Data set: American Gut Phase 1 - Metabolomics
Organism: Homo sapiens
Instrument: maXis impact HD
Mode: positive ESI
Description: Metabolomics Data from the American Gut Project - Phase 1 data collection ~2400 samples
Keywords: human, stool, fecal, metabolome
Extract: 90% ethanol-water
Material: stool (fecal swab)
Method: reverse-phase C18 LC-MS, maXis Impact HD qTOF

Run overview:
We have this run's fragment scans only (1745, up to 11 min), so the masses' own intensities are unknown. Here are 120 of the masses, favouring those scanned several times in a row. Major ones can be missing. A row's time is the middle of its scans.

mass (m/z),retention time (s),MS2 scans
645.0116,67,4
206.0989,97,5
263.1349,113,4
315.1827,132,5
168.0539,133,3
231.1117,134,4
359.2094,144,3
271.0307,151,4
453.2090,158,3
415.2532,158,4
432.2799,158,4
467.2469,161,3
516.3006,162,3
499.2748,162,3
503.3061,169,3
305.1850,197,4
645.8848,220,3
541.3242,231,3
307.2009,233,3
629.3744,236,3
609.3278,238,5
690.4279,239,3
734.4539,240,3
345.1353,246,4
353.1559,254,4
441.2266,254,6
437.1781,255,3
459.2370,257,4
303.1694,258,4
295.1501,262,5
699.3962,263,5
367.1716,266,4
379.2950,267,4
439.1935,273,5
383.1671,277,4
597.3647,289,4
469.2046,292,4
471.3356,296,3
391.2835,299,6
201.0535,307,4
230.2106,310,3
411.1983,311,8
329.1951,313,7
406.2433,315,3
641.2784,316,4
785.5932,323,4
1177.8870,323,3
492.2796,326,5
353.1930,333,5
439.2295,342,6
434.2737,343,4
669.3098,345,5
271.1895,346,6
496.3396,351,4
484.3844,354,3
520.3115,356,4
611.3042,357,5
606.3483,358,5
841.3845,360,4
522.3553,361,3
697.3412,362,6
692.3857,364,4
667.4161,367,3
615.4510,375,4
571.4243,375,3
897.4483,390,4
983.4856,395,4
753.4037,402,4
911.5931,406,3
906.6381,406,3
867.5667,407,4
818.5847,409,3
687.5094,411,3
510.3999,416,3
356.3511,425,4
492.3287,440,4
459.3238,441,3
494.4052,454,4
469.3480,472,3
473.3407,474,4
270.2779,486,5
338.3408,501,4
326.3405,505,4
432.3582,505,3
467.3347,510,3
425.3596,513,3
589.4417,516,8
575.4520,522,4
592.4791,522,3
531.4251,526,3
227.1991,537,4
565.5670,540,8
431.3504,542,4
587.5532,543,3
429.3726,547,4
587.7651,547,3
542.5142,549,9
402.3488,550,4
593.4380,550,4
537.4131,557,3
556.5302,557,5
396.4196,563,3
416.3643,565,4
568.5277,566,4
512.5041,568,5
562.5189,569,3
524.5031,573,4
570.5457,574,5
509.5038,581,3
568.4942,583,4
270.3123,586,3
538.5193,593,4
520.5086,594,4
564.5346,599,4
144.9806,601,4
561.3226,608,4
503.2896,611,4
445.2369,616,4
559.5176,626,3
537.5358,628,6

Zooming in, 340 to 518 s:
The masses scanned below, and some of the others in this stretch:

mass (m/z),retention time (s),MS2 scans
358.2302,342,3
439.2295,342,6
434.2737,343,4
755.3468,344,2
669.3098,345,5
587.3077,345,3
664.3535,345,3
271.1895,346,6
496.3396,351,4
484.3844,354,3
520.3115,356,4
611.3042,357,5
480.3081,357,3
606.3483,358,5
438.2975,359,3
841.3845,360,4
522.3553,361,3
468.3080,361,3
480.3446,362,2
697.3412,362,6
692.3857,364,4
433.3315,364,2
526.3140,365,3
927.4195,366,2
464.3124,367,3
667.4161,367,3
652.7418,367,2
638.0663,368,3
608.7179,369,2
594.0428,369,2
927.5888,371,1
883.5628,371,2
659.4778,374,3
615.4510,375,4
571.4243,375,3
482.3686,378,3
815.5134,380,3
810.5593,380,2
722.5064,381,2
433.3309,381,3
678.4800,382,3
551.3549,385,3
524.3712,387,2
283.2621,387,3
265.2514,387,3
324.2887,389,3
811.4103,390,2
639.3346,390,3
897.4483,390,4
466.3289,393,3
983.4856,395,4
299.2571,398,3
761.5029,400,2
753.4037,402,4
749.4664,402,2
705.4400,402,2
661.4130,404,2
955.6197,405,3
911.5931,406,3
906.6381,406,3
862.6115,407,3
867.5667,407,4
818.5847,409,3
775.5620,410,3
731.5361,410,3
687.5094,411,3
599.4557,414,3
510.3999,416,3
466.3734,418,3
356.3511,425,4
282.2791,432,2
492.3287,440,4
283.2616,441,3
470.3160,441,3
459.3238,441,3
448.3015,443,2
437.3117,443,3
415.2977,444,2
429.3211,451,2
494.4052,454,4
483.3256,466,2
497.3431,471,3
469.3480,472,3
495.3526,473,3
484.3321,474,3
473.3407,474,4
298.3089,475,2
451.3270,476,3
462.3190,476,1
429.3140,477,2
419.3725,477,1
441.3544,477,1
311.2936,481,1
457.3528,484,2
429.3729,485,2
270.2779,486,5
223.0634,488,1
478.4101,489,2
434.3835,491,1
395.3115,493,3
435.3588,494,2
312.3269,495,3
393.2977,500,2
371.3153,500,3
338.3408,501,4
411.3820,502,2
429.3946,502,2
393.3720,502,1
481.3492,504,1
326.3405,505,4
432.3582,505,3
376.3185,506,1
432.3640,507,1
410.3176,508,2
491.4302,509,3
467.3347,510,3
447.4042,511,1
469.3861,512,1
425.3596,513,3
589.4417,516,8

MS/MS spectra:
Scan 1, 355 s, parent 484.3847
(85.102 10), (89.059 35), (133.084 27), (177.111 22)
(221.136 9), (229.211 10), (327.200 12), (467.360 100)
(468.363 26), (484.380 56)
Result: Ion formula probably C24H54NO8+. A better scan would help confirm this.

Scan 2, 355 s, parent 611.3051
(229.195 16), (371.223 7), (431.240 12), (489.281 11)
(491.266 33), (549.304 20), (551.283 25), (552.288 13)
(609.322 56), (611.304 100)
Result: Ion formula probably C29H48NaO12+. A better scan would help confirm this.
Annotated peaks: 229.195 = C17H25+; 431.240 = C23H36NaO6+; 549.304 = C28H46NaO9+ (CH2O3 lost); 611.304 = C29H48NaO12+ (precursor)

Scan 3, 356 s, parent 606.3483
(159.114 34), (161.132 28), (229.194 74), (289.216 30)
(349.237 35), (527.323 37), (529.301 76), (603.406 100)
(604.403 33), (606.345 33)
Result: Ion formula probably C29H52NO12+. A better scan would help confirm this.
Annotated peaks: 161.132 = C12H17+; 229.194 = C17H25+; 289.216 = C19H29O2+; 349.237 = C21H33O4+; 529.301 = C27H45O10+ (C2H7NO2 lost); 606.345 = C29H52NO12+ (precursor)

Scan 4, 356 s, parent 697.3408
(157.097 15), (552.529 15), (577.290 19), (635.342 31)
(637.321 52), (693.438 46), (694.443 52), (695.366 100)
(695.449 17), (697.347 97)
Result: Mass differences fit C2H4O2 to 637.321. No formula scored well. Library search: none.

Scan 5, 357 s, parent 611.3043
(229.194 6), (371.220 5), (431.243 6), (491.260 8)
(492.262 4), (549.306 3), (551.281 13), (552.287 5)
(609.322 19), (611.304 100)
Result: Ion formula probably C29H48NaO12+. A better scan would help confirm this.

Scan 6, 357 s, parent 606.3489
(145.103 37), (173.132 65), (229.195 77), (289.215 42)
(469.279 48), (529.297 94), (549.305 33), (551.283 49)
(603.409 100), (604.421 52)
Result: Ion formula probably C29H52NO12+. A better scan would help confirm this.
Annotated peaks: 173.132 = C13H17+; 229.195 = C17H25+; 289.215 = C19H29O2+; 469.279 = C25H41O8+; 529.297 = C27H45O10+ (C2H7NO2 lost)

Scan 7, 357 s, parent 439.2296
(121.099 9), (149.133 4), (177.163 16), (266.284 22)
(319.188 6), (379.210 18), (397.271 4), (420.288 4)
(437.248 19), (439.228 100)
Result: Ion formula probably C21H36NaO8+. A better scan would help confirm this.
Annotated peaks: 149.133 = C11H17+; 177.163 = C13H21+; 379.210 = C21H31O6+; 439.228 = C21H36NaO8+ (precursor)

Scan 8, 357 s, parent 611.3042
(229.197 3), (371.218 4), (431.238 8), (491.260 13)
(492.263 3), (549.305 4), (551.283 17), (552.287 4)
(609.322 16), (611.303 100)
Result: Ion formula probably C29H48NaO12+. A better scan would help confirm this.
Annotated peaks: 371.218 = C21H32NaO4+; 431.238 = C23H36NaO6+; 611.303 = C29H48NaO12+ (precursor)

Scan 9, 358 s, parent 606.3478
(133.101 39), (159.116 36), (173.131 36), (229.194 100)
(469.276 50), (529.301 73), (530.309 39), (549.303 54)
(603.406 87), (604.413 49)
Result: Ion formula probably C29H52NO12+. A better scan would help confirm this.
Annotated peaks: 133.101 = C10H13+; 159.116 = C12H15+; 173.131 = C13H17+; 229.194 = C17H25+; 469.276 = C25H41O8+; 529.301 = C27H45O10+ (C2H7NO2 lost); 530.309 = C27H46O10+•

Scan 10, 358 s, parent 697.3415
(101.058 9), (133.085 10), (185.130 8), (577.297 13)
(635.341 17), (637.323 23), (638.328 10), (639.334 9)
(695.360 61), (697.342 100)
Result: Ion formula probably C33H54NaO14+. A better scan would help confirm this.
Annotated peaks: 133.085 = C6H13O3+; 635.341 = C32H52NaO11+ (CH2O3 lost); 637.323 = C33H49O12+; 697.342 = C33H54NaO14+ (precursor)

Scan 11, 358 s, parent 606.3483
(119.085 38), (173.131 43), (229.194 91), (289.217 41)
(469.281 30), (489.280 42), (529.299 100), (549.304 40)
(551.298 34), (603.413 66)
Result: Ion formula probably C29H52NO12+. A better scan would help confirm this.
Annotated peaks: 119.085 = C9H11+; 173.131 = C13H17+; 229.194 = C17H25+; 289.217 = C19H29O2+; 469.281 = C28H39NO5+•; 489.280 = C28H41O7+; 529.299 = C27H45O10+ (C2H7NO2 lost)

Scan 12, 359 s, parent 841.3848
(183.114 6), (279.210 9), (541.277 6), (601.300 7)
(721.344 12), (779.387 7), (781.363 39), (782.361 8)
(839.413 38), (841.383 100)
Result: Ion formula probably C39H62NaO18+. Another ion of the same compound would help confirm this.
Annotated peaks: 279.210 = C21H27+; 721.344 = C37H53O14+; 782.361 = C37H59NaO16+•; 841.383 = C39H62NaO18+ (precursor)

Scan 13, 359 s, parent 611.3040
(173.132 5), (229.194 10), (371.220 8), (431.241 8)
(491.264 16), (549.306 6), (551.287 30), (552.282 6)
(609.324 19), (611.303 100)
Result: Ion formula probably C29H48NaO12+. A better scan would help confirm this.

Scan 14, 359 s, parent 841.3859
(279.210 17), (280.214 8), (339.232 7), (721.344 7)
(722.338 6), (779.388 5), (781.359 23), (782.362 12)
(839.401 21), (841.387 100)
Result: Mass differences fit C2H4O2 to 781.359. No formula scored well. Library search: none.

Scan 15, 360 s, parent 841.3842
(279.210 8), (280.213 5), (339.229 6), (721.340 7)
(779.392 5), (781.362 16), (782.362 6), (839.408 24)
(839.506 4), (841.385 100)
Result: Ion formula probably C39H62NaO18+. Another ion of the same compound would help confirm this.
Annotated peaks: 279.210 = C21H27+; 782.362 = C37H59NaO16+•; 841.385 = C39H62NaO18+ (precursor)

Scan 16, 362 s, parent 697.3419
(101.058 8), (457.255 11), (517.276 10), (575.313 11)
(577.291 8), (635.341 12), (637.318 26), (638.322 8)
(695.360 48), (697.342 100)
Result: Ion formula probably C33H54NaO14+. A better scan would help confirm this.

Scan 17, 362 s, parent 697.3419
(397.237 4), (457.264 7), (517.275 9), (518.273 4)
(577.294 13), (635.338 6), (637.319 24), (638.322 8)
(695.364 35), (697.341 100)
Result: Ion formula probably C33H54NaO14+. A better scan would help confirm this.
Annotated peaks: 457.264 = C20H41O11+; 517.275 = C27H42NaO8+; 577.294 = C29H46NaO10+; 635.338 = C32H52NaO11+ (CH2O3 lost); 697.341 = C33H54NaO14+ (precursor)

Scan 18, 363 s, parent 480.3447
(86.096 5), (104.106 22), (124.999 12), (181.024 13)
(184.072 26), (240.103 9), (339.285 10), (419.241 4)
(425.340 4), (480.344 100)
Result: Ion C24H51NO6P+, likely [M+H]+ of C24H50NO6P; structure open. Class: Glycerophospholipids.
Annotated peaks: 86.096 = C5H12N+; 104.106 = C5H14NO+; 124.999 = C2H6O4P+; 181.024 = C5H10O5P+; 184.072 = C5H15NO4P+; 339.285 = C21H39O3+; 425.340 = C22H50O5P+ (C2HNO lost); 480.344 = C24H51NO6P+ (precursor)

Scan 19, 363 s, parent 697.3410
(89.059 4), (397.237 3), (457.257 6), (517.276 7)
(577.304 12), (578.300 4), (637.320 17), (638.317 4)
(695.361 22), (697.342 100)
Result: Ion formula probably C33H54NaO14+. A better scan would help confirm this.

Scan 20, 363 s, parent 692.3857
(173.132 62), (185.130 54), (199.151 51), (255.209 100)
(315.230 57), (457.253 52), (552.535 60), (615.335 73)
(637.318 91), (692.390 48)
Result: Ion formula probably C33H58NO14+. A better scan would help confirm this.

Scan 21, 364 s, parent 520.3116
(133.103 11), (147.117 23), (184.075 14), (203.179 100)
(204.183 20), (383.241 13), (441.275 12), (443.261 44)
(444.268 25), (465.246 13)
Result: Ion formula probably C25H46NO10+.
Annotated peaks: 147.117 = C11H15+; 203.179 = C15H23+; 383.241 = C21H35O6+; 443.261 = C23H39O8+ (C2H7NO2 lost); 444.268 = C23H40O8+•

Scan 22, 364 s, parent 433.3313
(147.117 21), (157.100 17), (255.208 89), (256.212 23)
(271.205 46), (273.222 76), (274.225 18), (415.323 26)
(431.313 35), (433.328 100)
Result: Ion formula probably C27H45O4+. A better scan would help confirm this.
Annotated peaks: 147.117 = C11H15+; 157.100 = C12H13+; 255.208 = C19H27+; 271.205 = C19H27O+; 273.222 = C19H29O+; 433.328 = C27H45O4+ (precursor)

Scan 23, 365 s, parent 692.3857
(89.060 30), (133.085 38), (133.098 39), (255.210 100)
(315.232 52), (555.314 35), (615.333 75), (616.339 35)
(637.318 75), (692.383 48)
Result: Ion formula probably C33H58NO14+. A better scan would help confirm this.
Annotated peaks: 89.060 = C4H9O2+; 133.085 = C6H13O3+; 255.210 = C19H27+; 315.232 = C21H31O2+; 555.314 = C29H47O10+; 615.333 = C31H51O12+ (C2H7NO2 lost); 692.383 = C33H58NO14+ (precursor)

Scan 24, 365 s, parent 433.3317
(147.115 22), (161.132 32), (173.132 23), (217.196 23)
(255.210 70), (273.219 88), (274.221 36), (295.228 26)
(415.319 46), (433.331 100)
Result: Ion formula probably C27H45O4+.
Annotated peaks: 161.132 = C12H17+; 173.132 = C13H17+; 255.210 = C19H27+; 273.219 = C19H29O+; 415.319 = C27H43O3+ (H2O lost)
Ranked candidates for C27H44O4 [M+H]+: CC1COC(C2(O)OC3CC4C5CCC6CC(O)CCC6(C)C5CCC4(C)C3C2C)C1, p=19%; CC1COC2(OC3CC4C5CCC6CC(O)CCC6(C)C5CCC4(C)C3C2C)C1CO, p=11%; CC1COC2(OC3CC4C5CCC6CC(O)CCC6(C)C5CCC4(C)C3C2C)C(O)C1, p=6%; Barbourgenin, CC1C2C(CC3C4CCC5CC(O)CCC5(C)C4CCC32C)OC12CCC(CO)CO2, p=5%; none of these, p=59%

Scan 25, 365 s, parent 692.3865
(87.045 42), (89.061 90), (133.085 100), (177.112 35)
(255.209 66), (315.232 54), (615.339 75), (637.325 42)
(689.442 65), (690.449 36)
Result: Ion formula probably C33H58NO14+.
Annotated peaks: 87.045 = C4H7O2+; 133.085 = C6H13O3+; 177.112 = C8H17O4+; 255.209 = C19H27+; 315.232 = C21H31O2+; 637.325 = C29H51NO14+•

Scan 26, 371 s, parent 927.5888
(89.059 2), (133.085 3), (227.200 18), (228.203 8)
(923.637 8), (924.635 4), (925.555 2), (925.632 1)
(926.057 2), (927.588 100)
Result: [M+Na]+ of C44H88O18; a weak lead is CCCCCCCCCCCC(=O)OCCOCCOCCOCCOCCOCCOCCOCCOCCOCCOCCOCCOCCOCCOCCOCCO or something close to it. A better scan would help confirm this.
Annotated peaks: 89.059 = C4H9O2+; 133.085 = C6H13O3+; 227.200 = C14H27O2+; 927.588 = C44H88NaO18+ (precursor)

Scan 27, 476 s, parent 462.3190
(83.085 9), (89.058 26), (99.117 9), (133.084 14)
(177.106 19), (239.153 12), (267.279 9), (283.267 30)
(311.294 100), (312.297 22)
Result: Ion formula probably C27H44NO5+.
Annotated peaks: 83.085 = C6H11+; 99.117 = C7H15+; 311.294 = C20H39O2+
Ranked candidates for C27H40O5 [M+NH4]+: Nummularogenin, CC1CCC2(OC1)OC1CC3C4CCC5CC(O)C(=O)CC5(C)C4CC(=O)C3(C)C1C2C, p=15%; CC1COC2(OC3CC4C5CCC6CC(O)CCC6(C)C5CC(=O)C4(C)C3C2C)C(=O)C1, p=10%; CC1CCC2(OC1)OC1CC3C4CCC5CC(O)CCC5(C)C4C(=O)C(=O)C3(C)C1C2C, p=8%; CC1CCC2(OC1)OC1CC3C4CCC5=CC(O)C(O)CC5(C)C4CC(=O)C3(C)C1C2C, p=4%; none of these, p=63%

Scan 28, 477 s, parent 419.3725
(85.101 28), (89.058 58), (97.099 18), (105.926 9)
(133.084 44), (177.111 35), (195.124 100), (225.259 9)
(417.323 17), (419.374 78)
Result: Composition C24H51O5+; not identified further. A better scan would help confirm this.

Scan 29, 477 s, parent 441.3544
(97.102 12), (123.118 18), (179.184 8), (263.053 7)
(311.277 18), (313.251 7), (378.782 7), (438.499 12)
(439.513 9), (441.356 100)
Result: Ion formula probably C26H49O5+. A better scan would help confirm this.

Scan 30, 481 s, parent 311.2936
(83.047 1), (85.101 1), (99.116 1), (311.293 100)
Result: Ion C20H39O2+, likely [M+H]+ of C20H38O2; structure open.
Annotated peaks: 85.101 = C6H13+; 99.116 = C7H15+; 311.293 = C20H39O2+ (precursor)
Ranked candidates for C20H38O2 [M+H]+: oleyl acetate, CCCCCCCCC=CCCCCCCCCOC(C)=O, p=28%; 3,5,7,9,11-pentamethyldodecan-2-yl prop-2-enoate, C=CC(=O)OC(C)C(C)CC(C)CC(C)CC(C)CC(C)C, p=6%; none of these, p=66%

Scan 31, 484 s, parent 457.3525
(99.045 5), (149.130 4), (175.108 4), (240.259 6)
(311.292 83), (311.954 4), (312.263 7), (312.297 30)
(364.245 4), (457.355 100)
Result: Mass differences fit C6H10O4 to 311.292. Candidate ion formulas, none certain: C27H45N4O2+ 0.14. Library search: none.

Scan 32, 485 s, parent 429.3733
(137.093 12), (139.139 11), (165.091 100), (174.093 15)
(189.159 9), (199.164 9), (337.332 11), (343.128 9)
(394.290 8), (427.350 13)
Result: Composition C29H49O2+; not identified further. A better scan would help confirm this.
Annotated peaks: 165.091 = C10H13O2+

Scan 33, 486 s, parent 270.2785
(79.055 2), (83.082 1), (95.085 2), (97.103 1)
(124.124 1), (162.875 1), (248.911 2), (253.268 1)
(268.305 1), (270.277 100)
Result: Composition C17H36NO+; not identified further.

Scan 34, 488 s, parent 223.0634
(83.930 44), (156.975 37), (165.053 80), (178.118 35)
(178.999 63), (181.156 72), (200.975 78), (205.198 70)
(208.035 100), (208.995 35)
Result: Reads as siloxane background ion. A better scan would help confirm this.

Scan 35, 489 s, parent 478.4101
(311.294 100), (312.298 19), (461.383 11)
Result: Composition C26H56NO6+; not identified further. Some main peaks are unassigned, so the spectrum may be mixed.

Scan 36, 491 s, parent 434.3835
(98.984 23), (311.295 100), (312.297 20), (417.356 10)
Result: Composition C24H52NO5+; not identified further. Some main peaks are unassigned, so the spectrum may be mixed.

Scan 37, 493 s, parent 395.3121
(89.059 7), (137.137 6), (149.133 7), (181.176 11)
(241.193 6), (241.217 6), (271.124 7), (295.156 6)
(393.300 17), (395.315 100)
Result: Ion formula probably C24H43O4+. A better scan would help confirm this.

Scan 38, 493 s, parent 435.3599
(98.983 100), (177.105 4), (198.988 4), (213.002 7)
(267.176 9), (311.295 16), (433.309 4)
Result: [M+H]+ of C24H51O4P; best candidate, uncertain: Tris(2-ethylhexyl)phosphate, CCCCC(CC)COP(=O)(OCC(CC)CCCC)OCC(CC)CCCC. Class: Organic phosphoric acids and derivatives. A better scan would help confirm this.
Annotated peaks: 98.983 = H4O4P+
Ranked candidates for C24H51O4P [M+H]+: Tris(2-ethylhexyl)phosphate, CCCCC(CC)COP(=O)(OCC(CC)CCCC)OCC(CC)CCCC, p=53%; trioctyl phosphate, CCCCCCCCOP(=O)(OCCCCCCCC)OCCCCCCCC, p=6%; none of these, p=41%

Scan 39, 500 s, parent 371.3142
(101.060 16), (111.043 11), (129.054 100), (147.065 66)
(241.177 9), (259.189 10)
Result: Putatively Di(2-ethylhexyl) adipate (C22H42O4, [M+H]+): CCCCC(CC)COC(=O)CCCCC(=O)OCC(CC)CCCC. (Lipids and lipid-like molecules / Fatty Acyls).
Annotated peaks: 101.060 = C5H9O2+; 111.043 = C6H7O2+; 129.054 = C6H9O3+; 147.065 = C6H11O4+; 259.189 = C14H27O4+ from *OC(=O)CCCCC(=O)OCC(CC)CCCC

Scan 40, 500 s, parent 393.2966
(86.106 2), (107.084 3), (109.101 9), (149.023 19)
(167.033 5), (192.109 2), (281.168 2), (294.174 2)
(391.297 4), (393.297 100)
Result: Comes out with scan 39, and together they fit one molecule, C22H42O4, as [M+H]+ there and [M+Na]+ here. Going by this scan only: Ion formula probably C24H41O4+. A better scan would help confirm this.
Annotated peaks: 107.084 = C8H11+; 109.101 = C8H13+; 149.023 = C8H5O3+; 167.033 = C8H7O4+; 393.297 = C24H41O4+ (precursor)
Ranked candidates for C24H40O4 [M+H]+: Muqubilin, CC(=CCCC1(C)CCC(C(C)C(=O)O)OO1)CCC1=C(C)CCCC1(C)C, p=20%; C=C1CCCC2C1(C)CCC(C)C2(C)CCC1(C)CCC(C(C)C(=O)O)OO1, p=9%; none of these, p=71%

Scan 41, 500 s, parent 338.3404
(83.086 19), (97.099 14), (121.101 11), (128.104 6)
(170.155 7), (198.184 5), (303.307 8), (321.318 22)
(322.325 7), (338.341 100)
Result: Composition C22H44NO+; not identified further.

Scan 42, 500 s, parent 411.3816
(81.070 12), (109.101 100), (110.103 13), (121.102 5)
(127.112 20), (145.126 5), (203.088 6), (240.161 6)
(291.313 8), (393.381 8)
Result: Composition C26H51O3+; not identified further. A better scan would help confirm this.
Annotated peaks: 81.070 = C6H9+; 109.101 = C8H13+; 127.112 = C8H15O+

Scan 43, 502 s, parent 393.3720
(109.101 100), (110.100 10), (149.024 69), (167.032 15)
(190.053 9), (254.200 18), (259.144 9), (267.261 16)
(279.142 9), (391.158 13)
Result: Ion formula probably C26H49O2+.

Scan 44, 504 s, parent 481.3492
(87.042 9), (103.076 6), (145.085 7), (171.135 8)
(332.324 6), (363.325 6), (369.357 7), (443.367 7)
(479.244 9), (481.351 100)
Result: Composition C26H50NaO6+; not identified further. Another ion of the same compound would help confirm this.

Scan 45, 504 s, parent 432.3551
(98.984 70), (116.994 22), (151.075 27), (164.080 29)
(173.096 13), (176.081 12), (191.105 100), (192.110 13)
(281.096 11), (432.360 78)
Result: No formula scored well. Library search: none.

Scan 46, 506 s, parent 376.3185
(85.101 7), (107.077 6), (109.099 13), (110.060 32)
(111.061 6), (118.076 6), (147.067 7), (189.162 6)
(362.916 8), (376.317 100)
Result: Ion C24H42NO2+, likely [M+H]+ of C24H41NO2; structure open. A better scan would help confirm this.
Annotated peaks: 85.101 = C6H13+; 110.060 = C6H8NO+; 118.076 = C9H10+•; 147.067 = C9H9NO+•; 189.162 = C14H21+; 376.317 = C24H42NO2+ (precursor)
Ranked candidates for C24H41NO2 [M+H]+: N-(4-Hydroxyphenyl)stearamide, CCCCCCCCCCCCCCCCCC(=O)Nc1ccc(O)cc1, p=29%; N-(3-hydroxyphenyl)octadecanamide, CCCCCCCCCCCCCCCCCC(=O)Nc1cccc(O)c1, p=14%; N-(4-butoxyphenyl)tetradecanamide, CCCCCCCCCCCCCC(=O)Nc1ccc(OCCCC)cc1, p=7%; N-(3-butoxyphenyl)tetradecanamide, CCCCCCCCCCCCCC(=O)Nc1cccc(OCCCC)c1, p=4%; N-[4-(2-methylpropoxy)phenyl]tetradecanamide, CCCCCCCCCCCCCC(=O)Nc1ccc(OCC(C)C)cc1, p=3%; none of these, p=43%

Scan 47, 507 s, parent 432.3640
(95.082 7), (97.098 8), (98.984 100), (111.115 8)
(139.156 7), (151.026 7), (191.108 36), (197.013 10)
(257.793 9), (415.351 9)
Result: Fragments with one fitting formula: 111.115 C8H15+. No formula scored well. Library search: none.

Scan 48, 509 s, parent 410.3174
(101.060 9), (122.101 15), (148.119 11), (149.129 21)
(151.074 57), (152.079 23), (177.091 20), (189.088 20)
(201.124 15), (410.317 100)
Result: No formula scored well. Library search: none.

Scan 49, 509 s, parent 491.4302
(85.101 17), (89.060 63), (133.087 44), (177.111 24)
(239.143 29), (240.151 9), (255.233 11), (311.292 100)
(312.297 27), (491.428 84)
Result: Composition C28H59O6+; not identified further.

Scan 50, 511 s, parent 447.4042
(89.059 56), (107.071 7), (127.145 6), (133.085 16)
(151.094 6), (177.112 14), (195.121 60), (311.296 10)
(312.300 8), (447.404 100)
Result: [M+H]+ of C26H54O5; a weak lead is 2-[2-[2-(2-octadecoxyethoxy)ethoxy]ethoxy]ethanol, CCCCCCCCCCCCCCCCCCOCCOCCOCCOCCO or something close to it. Class: Organooxygen compounds.
Annotated peaks: 195.121 = C8H19O5+; 447.404 = C26H55O5+ (precursor)

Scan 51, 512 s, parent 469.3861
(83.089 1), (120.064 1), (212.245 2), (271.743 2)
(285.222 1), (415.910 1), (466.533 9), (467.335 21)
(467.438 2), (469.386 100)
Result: Appears at about the same time as scan 50, and the two masses fit one molecule, C26H54O5, as [M+H]+ there and [M+Na]+ here. So this ion is probably C26H54NaO5+.

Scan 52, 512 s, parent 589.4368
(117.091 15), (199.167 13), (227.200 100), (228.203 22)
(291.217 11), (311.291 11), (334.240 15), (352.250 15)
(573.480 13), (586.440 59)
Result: Fragments with one fitting formula: 117.091 C6H13O2+. No formula scored well. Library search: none.

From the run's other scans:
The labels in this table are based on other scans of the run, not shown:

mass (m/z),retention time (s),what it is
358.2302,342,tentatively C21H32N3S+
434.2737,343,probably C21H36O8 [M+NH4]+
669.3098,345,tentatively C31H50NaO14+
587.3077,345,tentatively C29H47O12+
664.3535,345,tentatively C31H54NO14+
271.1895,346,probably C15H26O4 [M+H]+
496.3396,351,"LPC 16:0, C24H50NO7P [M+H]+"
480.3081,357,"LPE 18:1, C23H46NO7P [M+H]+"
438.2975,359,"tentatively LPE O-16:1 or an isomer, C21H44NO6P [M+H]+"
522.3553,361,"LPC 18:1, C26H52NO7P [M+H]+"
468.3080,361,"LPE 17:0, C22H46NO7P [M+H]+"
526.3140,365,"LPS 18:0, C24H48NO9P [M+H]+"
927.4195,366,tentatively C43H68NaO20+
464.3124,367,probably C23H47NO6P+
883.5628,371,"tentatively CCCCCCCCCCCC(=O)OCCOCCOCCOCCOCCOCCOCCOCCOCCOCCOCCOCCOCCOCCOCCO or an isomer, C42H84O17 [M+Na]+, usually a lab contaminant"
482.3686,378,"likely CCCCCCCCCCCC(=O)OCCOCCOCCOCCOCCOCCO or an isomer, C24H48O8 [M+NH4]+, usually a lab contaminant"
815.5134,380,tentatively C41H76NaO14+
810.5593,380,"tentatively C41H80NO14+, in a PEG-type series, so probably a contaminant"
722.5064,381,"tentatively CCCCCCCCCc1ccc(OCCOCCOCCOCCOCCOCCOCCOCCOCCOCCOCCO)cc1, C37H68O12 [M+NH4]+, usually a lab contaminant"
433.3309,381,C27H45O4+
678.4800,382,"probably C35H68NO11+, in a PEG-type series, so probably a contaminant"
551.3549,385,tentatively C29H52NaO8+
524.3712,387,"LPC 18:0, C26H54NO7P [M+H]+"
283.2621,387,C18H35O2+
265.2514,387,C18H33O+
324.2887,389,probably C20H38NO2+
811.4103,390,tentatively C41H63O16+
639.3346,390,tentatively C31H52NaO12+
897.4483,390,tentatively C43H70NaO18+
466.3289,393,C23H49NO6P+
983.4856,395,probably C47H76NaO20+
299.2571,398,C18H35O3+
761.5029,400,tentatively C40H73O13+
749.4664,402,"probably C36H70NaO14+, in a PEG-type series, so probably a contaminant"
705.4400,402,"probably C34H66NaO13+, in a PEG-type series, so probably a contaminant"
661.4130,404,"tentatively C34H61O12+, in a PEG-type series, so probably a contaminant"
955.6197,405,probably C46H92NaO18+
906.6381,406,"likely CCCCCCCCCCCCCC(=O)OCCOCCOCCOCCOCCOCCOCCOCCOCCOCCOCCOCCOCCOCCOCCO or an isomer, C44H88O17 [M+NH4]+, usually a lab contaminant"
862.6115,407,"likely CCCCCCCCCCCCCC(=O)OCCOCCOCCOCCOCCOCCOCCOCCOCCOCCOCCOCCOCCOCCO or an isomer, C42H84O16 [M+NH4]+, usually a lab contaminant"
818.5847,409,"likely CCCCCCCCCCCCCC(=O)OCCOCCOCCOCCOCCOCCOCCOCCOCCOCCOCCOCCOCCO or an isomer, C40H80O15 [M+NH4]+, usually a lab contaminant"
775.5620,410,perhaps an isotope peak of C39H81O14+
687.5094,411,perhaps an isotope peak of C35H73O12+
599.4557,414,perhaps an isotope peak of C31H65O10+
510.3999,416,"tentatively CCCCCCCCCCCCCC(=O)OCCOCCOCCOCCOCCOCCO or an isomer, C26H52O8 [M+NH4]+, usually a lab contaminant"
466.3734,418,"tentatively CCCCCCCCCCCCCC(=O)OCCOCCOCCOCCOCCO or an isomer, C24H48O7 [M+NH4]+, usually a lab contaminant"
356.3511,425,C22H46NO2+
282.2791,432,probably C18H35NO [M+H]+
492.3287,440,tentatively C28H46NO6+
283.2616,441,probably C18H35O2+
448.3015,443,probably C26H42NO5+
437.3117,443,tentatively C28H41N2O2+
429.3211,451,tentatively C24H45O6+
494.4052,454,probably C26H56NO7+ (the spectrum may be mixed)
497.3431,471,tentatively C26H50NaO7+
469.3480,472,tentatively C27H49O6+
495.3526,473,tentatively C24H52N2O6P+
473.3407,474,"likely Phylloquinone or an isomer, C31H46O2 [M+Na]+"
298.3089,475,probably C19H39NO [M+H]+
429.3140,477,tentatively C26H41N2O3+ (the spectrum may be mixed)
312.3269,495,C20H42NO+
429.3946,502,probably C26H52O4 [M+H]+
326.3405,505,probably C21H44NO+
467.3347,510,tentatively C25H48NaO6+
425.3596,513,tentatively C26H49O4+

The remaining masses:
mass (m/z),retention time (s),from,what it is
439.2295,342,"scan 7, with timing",probably [M+Na]+ of the molecule that gives 434.2737 (C21H36O8)
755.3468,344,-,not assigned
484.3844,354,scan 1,tentatively C24H54NO8+
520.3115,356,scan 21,tentatively C25H46NO10+
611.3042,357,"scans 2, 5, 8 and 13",tentatively C29H48NaO12+
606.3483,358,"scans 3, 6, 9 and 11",tentatively C29H52NO12+
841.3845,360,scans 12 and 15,tentatively C39H62NaO18+
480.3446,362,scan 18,probably C24H50NO6P [M+H]+
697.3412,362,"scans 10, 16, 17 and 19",tentatively C33H54NaO14+
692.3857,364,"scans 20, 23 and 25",tentatively C33H58NO14+
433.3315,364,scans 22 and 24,tentatively C27H45O4+
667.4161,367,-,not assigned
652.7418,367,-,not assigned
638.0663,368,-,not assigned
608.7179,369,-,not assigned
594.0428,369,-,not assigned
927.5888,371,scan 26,"tentatively CCCCCCCCCCCC(=O)OCCOCCOCCOCCOCCOCCOCCOCCOCCOCCOCCOCCOCCOCCOCCOCCO or an isomer, C44H88O18 [M+Na]+, usually a lab contaminant"
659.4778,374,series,"likely a PEG-type polymer or detergent, one of a series with steps of C2H4O"
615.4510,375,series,"likely a PEG-type polymer or detergent, one of a series with steps of C2H4O"
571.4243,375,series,"likely a PEG-type polymer or detergent, one of a series with steps of C2H4O"
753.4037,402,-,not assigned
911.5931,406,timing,"probably [M+Na]+ of the molecule that gives 906.6381 (C44H88O17), usually a lab contaminant"
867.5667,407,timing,"probably [M+Na]+ of the molecule that gives 862.6115 (C42H84O16), usually a lab contaminant"
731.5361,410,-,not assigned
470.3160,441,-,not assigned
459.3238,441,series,"likely a PEG-type polymer or detergent, one of a series with steps of C2H4O"
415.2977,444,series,"likely a PEG-type polymer or detergent, one of a series with steps of C2H4O"
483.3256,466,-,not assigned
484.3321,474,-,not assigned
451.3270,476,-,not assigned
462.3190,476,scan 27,tentatively C27H44NO5+
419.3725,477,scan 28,probably C24H51O5+
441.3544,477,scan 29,tentatively C26H49O5+
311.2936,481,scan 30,probably C20H38O2 [M+H]+
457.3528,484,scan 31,not assigned
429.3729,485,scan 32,probably C29H49O2+
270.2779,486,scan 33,probably C17H36NO+
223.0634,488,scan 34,probably a siloxane background ion
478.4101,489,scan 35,probably C26H56NO6+ (the spectrum may be mixed)
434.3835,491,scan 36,probably C24H52NO5+ (the spectrum may be mixed)
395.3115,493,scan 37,tentatively C24H43O4+
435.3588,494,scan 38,"tentatively Tris(2-ethylhexyl)phosphate, C24H51O4P [M+H]+, usually a lab contaminant"
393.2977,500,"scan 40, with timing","tentatively C24H41O4+, though it may just be [M+Na]+ of the molecule that gives 371.3153 (putatively Di(2-ethylhexyl) adipate), usually a lab contaminant"
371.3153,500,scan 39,"putatively Di(2-ethylhexyl) adipate, C22H42O4 [M+H]+, usually a lab contaminant"
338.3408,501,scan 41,probably C22H44NO+
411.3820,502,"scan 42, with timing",probably [M+H-H2O]+ of the molecule that gives 429.3946 (C26H52O4)
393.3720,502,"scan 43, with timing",probably [M+H-2H2O]+ of the molecule that gives 429.3946 (C26H52O4)
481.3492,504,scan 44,probably C26H50NaO6+
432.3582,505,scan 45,not assigned
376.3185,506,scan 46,probably C24H41NO2 [M+H]+
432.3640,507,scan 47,not assigned
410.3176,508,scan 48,not assigned
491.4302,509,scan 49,probably C28H59O6+
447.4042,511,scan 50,"tentatively 2-[2-[2-(2-octadecoxyethoxy)ethoxy]ethoxy]ethanol or an isomer, C26H54O5 [M+H]+, usually a lab contaminant"
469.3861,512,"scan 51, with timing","probably [M+Na]+ of the molecule that gives 447.4042 (C26H54O5), usually a lab contaminant"
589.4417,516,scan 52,not assigned

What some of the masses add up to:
- At 343 s, 2 masses probably come from one molecule, C21H36O8: 434.2737 [M+NH4]+ and 439.2295 [M+Na]+.
- At 406 s, 2 masses probably come from one molecule, likely CCCCCCCCCCCCCC(=O)OCCOCCOCCOCCOCCOCCOCCOCCOCCOCCOCCOCCOCCOCCOCCO or an isomer (C44H88O17), usually a lab contaminant: 906.6381 [M+NH4]+ and 911.5931 [M+Na]+.
- At 407 s, 2 masses probably come from one molecule, likely CCCCCCCCCCCCCC(=O)OCCOCCOCCOCCOCCOCCOCCOCCOCCOCCOCCOCCOCCOCCO or an isomer (C42H84O16), usually a lab contaminant: 862.6115 [M+NH4]+ and 867.5667 [M+Na]+.
- At 502 s, 3 masses probably come from one molecule, C26H52O4: 429.3946 [M+H]+, 411.3820 [M+H-H2O]+ and 393.3720 [M+H-2H2O]+.
- At 511 s, 2 masses probably come from one molecule, tentatively 2-[2-[2-(2-octadecoxyethoxy)ethoxy]ethoxy]ethanol or an isomer (C26H54O5), usually a lab contaminant: 447.4042 [M+H]+ and 469.3861 [M+Na]+.